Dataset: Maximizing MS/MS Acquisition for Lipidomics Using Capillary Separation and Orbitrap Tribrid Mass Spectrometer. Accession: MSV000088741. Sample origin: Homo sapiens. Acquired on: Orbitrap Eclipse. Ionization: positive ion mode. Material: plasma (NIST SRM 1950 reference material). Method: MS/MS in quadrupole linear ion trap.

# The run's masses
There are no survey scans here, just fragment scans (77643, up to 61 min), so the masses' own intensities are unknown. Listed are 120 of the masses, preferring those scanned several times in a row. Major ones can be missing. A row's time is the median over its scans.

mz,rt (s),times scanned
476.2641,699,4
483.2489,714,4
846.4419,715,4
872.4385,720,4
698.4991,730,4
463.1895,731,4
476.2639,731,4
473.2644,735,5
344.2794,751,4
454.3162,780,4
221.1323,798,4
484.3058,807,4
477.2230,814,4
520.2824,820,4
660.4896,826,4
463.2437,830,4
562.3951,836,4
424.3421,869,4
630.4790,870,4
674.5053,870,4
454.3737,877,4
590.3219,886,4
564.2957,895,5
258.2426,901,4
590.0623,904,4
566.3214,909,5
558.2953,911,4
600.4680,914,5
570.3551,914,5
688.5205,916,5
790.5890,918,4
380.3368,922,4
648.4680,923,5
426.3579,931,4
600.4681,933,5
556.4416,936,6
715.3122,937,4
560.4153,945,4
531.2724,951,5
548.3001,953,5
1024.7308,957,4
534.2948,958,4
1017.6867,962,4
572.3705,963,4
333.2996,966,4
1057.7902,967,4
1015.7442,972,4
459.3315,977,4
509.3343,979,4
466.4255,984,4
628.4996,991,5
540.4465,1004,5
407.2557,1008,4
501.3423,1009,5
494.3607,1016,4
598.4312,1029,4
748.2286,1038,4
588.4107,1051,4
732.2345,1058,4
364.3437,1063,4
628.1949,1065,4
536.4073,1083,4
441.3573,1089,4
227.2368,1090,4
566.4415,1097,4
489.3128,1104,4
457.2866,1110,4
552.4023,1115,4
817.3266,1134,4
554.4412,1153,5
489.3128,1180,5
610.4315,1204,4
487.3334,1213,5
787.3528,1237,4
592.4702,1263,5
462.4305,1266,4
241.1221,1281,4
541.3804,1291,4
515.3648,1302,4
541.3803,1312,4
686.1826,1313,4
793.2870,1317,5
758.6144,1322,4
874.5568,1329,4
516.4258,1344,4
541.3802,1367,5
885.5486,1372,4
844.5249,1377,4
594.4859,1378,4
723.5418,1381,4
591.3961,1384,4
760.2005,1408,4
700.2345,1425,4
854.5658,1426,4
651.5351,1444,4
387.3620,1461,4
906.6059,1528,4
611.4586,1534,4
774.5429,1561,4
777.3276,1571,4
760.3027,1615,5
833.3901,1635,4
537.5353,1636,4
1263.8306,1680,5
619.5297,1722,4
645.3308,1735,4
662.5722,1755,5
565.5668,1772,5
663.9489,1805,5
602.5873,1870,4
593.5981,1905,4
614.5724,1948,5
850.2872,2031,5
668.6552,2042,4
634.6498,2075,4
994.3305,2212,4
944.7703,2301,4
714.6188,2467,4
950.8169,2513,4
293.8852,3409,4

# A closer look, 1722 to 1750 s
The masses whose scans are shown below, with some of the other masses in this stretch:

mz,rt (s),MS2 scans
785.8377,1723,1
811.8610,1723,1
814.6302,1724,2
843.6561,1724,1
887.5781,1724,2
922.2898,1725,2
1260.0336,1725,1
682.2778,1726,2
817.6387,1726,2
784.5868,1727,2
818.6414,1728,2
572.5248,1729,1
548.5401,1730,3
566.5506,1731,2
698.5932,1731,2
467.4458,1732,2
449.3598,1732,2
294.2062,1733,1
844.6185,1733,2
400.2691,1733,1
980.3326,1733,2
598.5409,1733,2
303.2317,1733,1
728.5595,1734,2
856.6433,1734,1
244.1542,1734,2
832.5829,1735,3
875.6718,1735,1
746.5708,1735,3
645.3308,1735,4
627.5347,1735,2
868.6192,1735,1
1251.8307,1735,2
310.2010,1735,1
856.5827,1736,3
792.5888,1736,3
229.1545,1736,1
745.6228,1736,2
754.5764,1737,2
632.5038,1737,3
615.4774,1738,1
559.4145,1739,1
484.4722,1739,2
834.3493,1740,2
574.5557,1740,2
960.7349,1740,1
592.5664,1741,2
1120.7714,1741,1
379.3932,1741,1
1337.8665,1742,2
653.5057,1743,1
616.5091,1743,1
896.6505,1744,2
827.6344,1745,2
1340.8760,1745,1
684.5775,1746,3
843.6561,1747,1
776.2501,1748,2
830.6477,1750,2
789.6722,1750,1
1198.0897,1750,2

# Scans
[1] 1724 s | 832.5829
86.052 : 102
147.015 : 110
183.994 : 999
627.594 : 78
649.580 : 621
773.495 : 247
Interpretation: Likely formula C48H82NO8P ([M+H]+, ion C48H83NO8P+). A better scan would help confirm this. (p = 0.86)

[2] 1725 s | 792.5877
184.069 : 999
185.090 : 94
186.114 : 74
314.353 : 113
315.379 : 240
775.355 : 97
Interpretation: Ion formula probably C46H83NO7P+. A better scan would help confirm this.

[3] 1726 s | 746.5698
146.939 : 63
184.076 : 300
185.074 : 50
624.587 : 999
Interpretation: Ion formula probably C41H81NO8P+. A better scan would help confirm this.

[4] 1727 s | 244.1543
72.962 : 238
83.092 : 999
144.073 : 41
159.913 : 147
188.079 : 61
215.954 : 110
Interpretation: Ion formula probably C12H22NO4+. Some main peaks are unassigned, so the spectrum may be mixed.

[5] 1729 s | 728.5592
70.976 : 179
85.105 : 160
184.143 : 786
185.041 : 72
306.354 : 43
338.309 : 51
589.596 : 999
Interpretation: Ion formula probably C41H79NO7P+. A better scan would help confirm this. Some main peaks are unassigned, so the spectrum may be mixed.

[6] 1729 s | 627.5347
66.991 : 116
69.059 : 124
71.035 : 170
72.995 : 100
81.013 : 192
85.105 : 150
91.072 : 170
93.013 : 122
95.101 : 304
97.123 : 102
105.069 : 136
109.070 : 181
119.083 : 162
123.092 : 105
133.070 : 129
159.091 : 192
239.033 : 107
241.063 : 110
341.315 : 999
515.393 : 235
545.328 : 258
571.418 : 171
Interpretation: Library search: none. Formula: undetermined.

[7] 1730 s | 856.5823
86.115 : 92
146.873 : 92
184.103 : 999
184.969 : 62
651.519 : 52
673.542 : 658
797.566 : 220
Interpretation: Ion formula probably C48H84NNaO8P+. This ion alone may not settle the call. Some main peaks are unassigned, so the spectrum may be mixed.

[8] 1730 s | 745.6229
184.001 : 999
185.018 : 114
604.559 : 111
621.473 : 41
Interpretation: Ion formula probably C42H86N2O6P+. A better scan would help confirm this.

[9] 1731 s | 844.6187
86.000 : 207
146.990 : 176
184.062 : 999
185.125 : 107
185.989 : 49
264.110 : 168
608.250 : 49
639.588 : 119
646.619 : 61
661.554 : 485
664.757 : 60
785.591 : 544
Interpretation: Likely the lipid PC O-40:5 (C48H88NO7P, [M+Na]+). A better scan would help confirm this. (p = 0.74).
Peaks: 86.000: C4HNNa+; 661.554: C45H73O3+

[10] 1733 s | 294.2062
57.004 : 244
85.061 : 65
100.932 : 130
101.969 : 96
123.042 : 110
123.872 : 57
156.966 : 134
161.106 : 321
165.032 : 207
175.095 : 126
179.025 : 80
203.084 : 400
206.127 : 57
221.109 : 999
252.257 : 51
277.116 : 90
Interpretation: Ion formula probably C17H28NO3+. Some main peaks are unassigned, so the spectrum may be mixed.

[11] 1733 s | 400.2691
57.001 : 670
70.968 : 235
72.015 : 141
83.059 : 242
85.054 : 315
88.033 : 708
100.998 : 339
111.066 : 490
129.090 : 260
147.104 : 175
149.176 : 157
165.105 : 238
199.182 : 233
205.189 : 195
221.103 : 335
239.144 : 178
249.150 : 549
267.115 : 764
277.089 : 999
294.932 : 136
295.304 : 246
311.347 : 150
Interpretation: Ion formula probably C21H38NO6+. Some main peaks are unassigned, so the spectrum may be mixed.

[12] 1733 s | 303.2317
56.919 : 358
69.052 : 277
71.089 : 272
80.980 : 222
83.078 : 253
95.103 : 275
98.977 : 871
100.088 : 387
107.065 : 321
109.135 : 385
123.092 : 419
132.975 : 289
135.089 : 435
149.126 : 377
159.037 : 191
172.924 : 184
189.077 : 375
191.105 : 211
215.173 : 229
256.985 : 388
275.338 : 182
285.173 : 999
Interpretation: Ion formula probably C20H31O2+. Some main peaks are unassigned, so the spectrum may be mixed.

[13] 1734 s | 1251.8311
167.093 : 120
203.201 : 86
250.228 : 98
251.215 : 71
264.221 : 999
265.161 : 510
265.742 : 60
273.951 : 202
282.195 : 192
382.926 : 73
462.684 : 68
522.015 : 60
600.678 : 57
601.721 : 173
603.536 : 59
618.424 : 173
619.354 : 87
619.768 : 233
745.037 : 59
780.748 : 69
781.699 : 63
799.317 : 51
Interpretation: Ion formula probably C64H119N2O21+. A better scan would help confirm this.

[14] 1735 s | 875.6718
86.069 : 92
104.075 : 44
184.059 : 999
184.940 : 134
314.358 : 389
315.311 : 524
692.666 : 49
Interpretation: Ion formula probably C52H93NO7P+. The selected precursor is its M+1 isotope peak.

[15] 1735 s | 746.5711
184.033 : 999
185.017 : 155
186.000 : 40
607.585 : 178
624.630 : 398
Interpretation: The ion is C41H81NO8P+. A better scan would help confirm this.

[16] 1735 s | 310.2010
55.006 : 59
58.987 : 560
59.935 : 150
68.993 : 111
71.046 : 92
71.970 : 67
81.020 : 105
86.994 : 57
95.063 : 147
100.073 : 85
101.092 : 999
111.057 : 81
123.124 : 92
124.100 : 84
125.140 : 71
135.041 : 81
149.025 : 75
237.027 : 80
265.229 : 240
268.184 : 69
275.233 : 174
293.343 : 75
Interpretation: Ion formula probably C17H28NO4+. Some main peaks are unassigned, so the spectrum may be mixed.

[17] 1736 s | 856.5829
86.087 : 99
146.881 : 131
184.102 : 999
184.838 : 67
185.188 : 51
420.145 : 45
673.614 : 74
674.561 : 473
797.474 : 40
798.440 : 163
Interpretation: Ion formula probably C48H84NNaO8P+. This ion alone may not settle the call.

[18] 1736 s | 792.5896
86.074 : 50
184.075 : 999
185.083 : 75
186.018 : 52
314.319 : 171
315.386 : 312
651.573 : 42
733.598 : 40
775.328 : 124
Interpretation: Likely formula C46H82NO7P ([M+H]+, ion C46H83NO7P+). (p = 0.81). Class: Glycerophospholipids.
Peaks: 184.075: C12H10NO+

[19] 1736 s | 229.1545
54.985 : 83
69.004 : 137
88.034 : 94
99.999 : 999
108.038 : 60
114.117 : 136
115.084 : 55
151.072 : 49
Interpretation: Ion formula probably C11H21N2O3+. A better scan would help confirm this. Some main peaks are unassigned, so the spectrum may be mixed.

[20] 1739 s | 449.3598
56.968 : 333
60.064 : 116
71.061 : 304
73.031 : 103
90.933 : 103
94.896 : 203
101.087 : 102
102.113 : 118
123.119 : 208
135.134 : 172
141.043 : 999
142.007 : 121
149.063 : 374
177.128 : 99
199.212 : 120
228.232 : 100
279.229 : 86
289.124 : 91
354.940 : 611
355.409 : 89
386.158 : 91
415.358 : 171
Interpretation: Ion formula probably C26H50NaO4+. A better scan would help confirm this. Some main peaks are unassigned, so the spectrum may be mixed.

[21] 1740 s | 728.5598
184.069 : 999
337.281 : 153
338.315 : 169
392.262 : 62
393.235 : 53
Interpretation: Ion formula probably C41H79NO7P+.

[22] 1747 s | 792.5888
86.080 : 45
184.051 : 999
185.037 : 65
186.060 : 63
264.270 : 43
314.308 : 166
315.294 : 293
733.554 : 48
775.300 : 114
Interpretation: Tentatively the lipid PC O-38:6 (C46H82NO7P, [M+H]+). A better scan would help confirm this. (p = 0.66)

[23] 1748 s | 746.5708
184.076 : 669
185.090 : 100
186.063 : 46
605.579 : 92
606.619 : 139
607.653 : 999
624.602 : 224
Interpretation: Ion formula probably C41H81NO8P+. Some main peaks are unassigned, so the spectrum may be mixed.

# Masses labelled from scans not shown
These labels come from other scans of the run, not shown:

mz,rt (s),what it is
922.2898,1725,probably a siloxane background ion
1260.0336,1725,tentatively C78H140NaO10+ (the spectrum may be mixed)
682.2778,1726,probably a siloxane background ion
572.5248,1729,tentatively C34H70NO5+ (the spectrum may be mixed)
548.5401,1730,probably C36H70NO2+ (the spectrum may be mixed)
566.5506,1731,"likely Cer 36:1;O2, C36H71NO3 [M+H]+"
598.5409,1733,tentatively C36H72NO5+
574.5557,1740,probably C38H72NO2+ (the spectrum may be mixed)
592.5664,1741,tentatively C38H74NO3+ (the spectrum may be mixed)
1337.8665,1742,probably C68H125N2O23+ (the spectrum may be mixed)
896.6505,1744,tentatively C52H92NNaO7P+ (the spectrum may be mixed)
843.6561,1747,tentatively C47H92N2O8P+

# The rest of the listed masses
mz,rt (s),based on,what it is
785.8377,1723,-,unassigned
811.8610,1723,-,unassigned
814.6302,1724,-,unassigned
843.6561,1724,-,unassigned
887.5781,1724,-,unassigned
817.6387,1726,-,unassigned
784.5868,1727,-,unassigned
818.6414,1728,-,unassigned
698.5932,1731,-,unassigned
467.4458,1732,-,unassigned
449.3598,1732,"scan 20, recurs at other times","tentatively C26H50NaO4+ (the spectrum may be mixed) (perhaps background, or a peak's tail)"
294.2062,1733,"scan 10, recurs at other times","tentatively C17H28NO3+ (the spectrum may be mixed) (perhaps background, or a peak's tail)"
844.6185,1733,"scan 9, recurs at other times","likely PC O-40:5, C48H88NO7P [M+Na]+ (perhaps background, or a peak's tail)"
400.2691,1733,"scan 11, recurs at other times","tentatively C21H38NO6+ (the spectrum may be mixed) (perhaps background, or a peak's tail)"
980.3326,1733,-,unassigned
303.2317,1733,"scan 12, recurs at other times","tentatively C20H31O2+ (the spectrum may be mixed) (perhaps background, or a peak's tail)"
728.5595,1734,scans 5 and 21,tentatively C41H79NO7P+ (the spectrum may be mixed)
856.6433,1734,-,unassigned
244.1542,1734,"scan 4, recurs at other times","tentatively C12H22NO4+ (the spectrum may be mixed) (perhaps background, or a peak's tail)"
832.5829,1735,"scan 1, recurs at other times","probably C48H82NO8P [M+H]+ (perhaps background, or a peak's tail)"
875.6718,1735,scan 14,perhaps an isotope peak of C52H93NO7P+
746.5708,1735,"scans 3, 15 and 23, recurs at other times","tentatively C41H81NO8P+ (perhaps background, or a peak's tail)"
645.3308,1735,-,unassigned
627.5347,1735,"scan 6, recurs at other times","unassigned (perhaps background, or a peak's tail)"
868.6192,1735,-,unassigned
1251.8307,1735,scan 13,tentatively C64H119N2O21+
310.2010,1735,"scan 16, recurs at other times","tentatively C17H28NO4+ (the spectrum may be mixed) (perhaps background, or a peak's tail)"
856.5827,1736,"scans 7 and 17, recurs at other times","tentatively C48H84NNaO8P+ (the spectrum may be mixed) (perhaps background, or a peak's tail)"
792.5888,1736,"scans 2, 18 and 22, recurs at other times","tentatively PC O-38:6, C46H82NO7P [M+H]+ (perhaps background, or a peak's tail)"
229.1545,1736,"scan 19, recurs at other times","tentatively C11H21N2O3+ (the spectrum may be mixed) (perhaps background, or a peak's tail)"
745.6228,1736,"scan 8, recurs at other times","tentatively C42H86N2O6P+ (perhaps background, or a peak's tail)"
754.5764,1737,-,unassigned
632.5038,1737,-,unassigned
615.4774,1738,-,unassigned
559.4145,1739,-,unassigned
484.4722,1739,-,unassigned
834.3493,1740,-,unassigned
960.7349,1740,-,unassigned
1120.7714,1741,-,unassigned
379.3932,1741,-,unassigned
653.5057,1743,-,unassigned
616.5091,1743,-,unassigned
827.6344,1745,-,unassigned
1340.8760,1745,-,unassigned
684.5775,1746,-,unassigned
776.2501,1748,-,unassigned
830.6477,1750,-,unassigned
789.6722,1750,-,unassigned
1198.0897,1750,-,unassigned